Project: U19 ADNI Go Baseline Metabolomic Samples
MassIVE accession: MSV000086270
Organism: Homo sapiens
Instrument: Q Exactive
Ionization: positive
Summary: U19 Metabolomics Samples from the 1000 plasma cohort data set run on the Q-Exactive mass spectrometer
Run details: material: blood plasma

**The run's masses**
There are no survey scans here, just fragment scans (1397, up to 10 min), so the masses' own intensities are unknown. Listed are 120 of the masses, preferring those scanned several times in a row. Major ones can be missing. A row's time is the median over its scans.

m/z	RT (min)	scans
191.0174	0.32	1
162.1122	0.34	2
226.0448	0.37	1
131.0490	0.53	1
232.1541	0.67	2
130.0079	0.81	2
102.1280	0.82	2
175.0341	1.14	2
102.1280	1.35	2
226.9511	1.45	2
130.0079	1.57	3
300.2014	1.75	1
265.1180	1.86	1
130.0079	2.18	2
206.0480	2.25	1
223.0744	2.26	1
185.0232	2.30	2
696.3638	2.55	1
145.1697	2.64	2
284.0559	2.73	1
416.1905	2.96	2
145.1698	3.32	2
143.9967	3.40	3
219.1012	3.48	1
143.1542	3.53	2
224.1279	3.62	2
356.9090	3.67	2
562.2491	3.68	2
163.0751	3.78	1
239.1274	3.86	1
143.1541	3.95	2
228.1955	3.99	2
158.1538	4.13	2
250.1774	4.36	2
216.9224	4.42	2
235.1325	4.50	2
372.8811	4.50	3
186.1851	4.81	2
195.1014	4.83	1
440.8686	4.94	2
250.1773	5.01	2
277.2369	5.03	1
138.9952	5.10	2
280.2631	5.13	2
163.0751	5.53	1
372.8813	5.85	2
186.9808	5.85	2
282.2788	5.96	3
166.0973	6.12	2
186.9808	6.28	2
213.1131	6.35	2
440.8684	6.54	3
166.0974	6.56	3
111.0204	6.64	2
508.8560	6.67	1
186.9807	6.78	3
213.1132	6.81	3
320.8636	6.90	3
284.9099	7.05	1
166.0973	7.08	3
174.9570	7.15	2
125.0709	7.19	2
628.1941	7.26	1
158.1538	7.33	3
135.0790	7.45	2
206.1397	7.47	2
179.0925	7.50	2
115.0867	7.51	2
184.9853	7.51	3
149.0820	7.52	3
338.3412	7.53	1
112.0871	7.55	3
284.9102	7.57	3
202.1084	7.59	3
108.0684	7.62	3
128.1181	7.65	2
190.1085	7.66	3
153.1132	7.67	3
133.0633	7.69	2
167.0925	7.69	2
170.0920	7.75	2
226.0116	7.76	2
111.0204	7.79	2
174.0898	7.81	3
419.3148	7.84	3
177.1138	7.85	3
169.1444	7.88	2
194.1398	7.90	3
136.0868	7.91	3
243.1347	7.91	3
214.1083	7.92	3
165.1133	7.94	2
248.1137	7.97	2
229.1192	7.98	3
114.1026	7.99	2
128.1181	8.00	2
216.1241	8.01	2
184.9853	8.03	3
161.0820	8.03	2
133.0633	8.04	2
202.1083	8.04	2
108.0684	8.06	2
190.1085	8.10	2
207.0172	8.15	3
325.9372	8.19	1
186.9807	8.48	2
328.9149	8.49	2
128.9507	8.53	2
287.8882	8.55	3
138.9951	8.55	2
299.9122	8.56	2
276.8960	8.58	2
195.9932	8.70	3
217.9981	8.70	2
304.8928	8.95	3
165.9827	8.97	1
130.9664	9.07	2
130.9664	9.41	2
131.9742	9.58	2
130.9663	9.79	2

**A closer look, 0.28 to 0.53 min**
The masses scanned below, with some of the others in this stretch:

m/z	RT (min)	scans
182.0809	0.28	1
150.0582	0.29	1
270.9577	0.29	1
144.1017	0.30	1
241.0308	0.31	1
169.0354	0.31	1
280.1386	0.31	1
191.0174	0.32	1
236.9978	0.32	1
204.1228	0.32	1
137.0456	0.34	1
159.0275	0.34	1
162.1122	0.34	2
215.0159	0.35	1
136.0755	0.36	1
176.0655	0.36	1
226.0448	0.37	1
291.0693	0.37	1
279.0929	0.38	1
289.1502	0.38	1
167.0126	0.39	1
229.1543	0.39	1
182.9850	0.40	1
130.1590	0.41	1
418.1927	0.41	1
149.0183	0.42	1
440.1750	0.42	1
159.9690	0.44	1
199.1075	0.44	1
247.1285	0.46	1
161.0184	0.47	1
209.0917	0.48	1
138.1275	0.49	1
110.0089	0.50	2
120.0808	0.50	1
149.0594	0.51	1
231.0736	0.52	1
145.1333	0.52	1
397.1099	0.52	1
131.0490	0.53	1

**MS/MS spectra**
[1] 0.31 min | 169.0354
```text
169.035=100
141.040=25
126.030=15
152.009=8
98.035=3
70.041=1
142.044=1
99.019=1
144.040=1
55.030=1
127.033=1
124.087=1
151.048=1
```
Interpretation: Uric acid, C5H4N4O3, [M+H]+, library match (level 2). SMILES O=c1[nH]c(=O)c2[nH]c(=O)[nH]c2[nH]1. Compound class: Organoheterocyclic compounds / Imidazopyrimidines.
Peak assignments: m/z 98.035 C3H4N3O+ loss of C2HNO2; m/z 99.019 C3H3N2O2+ loss of C2H2N2O; m/z 126.030 C4H4N3O2+ loss of HNCO; m/z 141.040 C4H5N4O2+ loss of CO; m/z 169.035 precursor

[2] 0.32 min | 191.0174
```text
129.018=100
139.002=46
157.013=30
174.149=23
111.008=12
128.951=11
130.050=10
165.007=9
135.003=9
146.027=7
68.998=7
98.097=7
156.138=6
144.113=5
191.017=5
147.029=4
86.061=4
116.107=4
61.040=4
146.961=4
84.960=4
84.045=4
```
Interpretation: Elutes with scan 1, and together they fit one molecule, C5H4N4O3, as [M+H]+ there and [M+Na]+ here. From this scan alone: Likely inorganic or metal-containing ion. A better scan would help confirm this. (p = 0.78)

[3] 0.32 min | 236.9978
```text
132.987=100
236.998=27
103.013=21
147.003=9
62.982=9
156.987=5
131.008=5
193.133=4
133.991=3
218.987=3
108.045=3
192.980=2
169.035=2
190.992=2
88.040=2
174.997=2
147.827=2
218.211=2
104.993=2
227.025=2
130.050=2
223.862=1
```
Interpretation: Likely inorganic or metal-containing ion. A better scan would help confirm this. (p = 0.78)

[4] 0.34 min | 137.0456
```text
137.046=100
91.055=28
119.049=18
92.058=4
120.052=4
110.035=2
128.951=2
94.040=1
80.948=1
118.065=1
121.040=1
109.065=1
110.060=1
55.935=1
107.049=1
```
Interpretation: Ion formula C5H5N4O+; adduct and structure open.

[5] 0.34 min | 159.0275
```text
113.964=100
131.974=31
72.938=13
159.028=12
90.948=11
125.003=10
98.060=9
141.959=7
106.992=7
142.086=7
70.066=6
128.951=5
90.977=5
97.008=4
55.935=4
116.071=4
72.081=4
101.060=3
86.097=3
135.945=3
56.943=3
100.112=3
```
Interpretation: Likely inorganic or metal-containing ion. A better scan would help confirm this. (p = 0.78)

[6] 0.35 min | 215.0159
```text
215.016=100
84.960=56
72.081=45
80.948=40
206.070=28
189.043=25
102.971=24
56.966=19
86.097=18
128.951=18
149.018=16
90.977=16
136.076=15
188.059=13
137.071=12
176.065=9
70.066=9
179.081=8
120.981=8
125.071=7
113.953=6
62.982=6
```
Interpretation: Unassigned.

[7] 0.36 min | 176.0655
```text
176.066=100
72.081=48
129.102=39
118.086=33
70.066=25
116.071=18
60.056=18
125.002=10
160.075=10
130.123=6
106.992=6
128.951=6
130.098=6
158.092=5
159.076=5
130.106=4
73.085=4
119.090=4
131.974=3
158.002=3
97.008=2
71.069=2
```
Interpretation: Unassigned.

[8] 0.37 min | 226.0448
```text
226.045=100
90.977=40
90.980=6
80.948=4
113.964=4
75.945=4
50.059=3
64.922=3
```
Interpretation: Likely inorganic or metal-containing ion. (p = 0.80)

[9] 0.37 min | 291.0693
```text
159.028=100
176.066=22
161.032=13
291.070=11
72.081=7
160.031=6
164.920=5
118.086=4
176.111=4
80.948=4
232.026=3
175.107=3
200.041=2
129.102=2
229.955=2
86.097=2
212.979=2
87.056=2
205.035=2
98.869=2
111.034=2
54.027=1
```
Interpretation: [M+Na]+ of C10H12N4O5, probably Inosine, O=c1nc[nH]c2c1ncn2C1OC(CO)C(O)C1O. (p = 0.80). Likely class: Purine nucleosides.
Chance of each structure for C10H12N4O5 [M+Na]+: Inosine, O=c1nc[nH]c2c1ncn2C1OC(CO)C(O)C1O (0.80); Allopurinol riboside, OCC1OC(n2ncc3c(O)ncnc32)C(O)C1O (0.03); other (0.17)
Peak assignments: m/z 72.081 C4H10N+; m/z 159.028 C5H4N4NaO+; m/z 291.070 precursor

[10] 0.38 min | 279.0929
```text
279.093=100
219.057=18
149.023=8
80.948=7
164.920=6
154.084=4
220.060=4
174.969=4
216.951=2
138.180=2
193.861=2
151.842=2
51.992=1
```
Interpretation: Best ion formula, uncertain: C18H16OP+. A better scan would help confirm this.

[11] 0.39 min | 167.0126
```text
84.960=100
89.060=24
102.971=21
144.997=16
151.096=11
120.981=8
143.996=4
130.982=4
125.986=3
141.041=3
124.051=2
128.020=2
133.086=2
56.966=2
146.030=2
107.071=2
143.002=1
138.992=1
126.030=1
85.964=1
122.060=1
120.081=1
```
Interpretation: Likely inorganic or metal-containing ion. (p = 0.80)

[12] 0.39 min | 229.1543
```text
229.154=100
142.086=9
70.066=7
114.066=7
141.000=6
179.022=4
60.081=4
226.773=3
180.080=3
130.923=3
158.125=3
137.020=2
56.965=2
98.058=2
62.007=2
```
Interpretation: Best ion formula, uncertain: C11H21N2O3+.

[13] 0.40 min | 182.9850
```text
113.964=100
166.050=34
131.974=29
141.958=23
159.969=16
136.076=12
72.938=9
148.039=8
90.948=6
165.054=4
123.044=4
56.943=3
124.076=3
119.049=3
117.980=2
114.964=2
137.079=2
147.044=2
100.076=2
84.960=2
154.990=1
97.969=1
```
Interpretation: Likely inorganic or metal-containing ion. (p = 0.80)

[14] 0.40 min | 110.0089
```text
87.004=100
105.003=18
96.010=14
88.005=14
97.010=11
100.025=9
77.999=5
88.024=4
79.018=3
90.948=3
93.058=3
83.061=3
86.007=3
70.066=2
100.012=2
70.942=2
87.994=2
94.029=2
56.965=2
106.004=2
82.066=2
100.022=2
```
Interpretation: Probably not a sample metabolite as such: magnesium adduct ion, MgC3H4NO2+. (p = 0.94)

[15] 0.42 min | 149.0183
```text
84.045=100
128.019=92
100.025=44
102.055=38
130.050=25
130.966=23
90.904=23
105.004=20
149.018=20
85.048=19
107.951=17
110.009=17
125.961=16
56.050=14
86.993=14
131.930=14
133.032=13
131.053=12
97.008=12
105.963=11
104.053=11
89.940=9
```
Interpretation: Unknown.

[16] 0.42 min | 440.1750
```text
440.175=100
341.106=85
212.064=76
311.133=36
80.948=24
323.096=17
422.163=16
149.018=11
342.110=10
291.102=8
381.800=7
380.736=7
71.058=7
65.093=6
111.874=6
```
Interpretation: Likely formula C16H27N5O8 ([M+Na]+, ion C16H27N5NaO8+). (p = 0.97).
Chance of each structure for C16H27N5O8 [M+Na]+: CC(C)C(NC(=O)CNC(=O)C(CC(N)=O)NC(=O)CCC(N)C(=O)O)C(=O)O (in silico) (0.11); other (0.89)
Peak assignments: m/z 212.064 C6H11N3NaO4+; m/z 311.133 C11H20N4NaO5+; m/z 323.096 C11H16N4NaO6+; m/z 440.175 precursor

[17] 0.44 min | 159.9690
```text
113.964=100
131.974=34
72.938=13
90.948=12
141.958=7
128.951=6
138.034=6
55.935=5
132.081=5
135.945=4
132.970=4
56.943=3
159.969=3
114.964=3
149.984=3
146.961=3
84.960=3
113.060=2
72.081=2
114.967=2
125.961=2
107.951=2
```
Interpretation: Likely inorganic or metal-containing ion. (p = 0.80)

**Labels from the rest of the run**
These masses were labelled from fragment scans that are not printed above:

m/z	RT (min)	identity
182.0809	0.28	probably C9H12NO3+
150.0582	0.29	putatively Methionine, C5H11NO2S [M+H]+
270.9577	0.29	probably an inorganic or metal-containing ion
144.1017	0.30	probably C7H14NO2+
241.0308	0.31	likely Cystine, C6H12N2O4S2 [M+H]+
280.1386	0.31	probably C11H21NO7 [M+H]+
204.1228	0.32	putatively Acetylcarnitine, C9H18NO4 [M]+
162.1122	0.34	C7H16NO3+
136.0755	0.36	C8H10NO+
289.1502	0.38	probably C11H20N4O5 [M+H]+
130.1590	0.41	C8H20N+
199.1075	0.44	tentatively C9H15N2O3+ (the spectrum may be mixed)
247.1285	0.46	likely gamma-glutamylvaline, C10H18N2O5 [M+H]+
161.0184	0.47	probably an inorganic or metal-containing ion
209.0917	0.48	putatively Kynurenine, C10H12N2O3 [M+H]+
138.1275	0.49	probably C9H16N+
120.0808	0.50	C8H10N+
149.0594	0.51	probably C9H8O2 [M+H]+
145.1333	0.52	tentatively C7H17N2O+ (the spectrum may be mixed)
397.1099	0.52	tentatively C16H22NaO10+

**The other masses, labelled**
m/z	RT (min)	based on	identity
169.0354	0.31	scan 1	putatively Uric acid, C5H4N4O3 [M+H]+
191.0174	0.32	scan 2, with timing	probably [M+Na]+ of the molecule that gives 169.0354 (putatively Uric acid)
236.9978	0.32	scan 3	probably an inorganic or metal-containing ion
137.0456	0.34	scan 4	probably C5H5N4O+
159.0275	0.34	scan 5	probably an inorganic or metal-containing ion
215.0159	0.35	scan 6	not assigned
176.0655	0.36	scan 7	not assigned
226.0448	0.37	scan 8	probably an inorganic or metal-containing ion
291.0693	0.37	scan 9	likely Inosine, C10H12N4O5 [M+Na]+
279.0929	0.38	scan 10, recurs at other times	tentatively C18H16OP+ (perhaps background, or a peak's tail)
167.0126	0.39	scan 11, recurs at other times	probably an inorganic or metal-containing ion (perhaps background, or a peak's tail)
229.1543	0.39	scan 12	tentatively C11H21N2O3+
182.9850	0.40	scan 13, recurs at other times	probably an inorganic or metal-containing ion (perhaps background, or a peak's tail)
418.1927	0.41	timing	probably [M+H]+ of the molecule that gives 440.1750 (C16H27N5O8)
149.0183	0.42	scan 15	not assigned
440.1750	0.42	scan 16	probably C16H27N5O8 [M+Na]+
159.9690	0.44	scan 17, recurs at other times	probably an inorganic or metal-containing ion (perhaps background, or a peak's tail)
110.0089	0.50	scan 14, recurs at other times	probably a magnesium adduct ion (perhaps background, or a peak's tail)
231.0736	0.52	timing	probably [M+Na]+ of the molecule that gives 209.0917 (putatively Kynurenine)
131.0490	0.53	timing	probably [M+H-H2O]+ of the molecule that gives 149.0594 (C9H8O2)

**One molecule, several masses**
- At 0.31 min, 2 masses probably come from one molecule, putatively Uric acid (C5H4N4O3): 169.0354 [M+H]+ and 191.0174 [M+Na]+.
- At 0.42 min, 2 masses probably come from one molecule, C16H27N5O8: 440.1750 [M+Na]+ and 418.1927 [M+H]+.
- At 0.48 min, 2 masses probably come from one molecule, putatively Kynurenine (C10H12N2O3): 209.0917 [M+H]+ and 231.0736 [M+Na]+.
- At 0.51 min, 2 masses probably come from one molecule, C9H8O2: 149.0594 [M+H]+ and 131.0490 [M+H-H2O]+.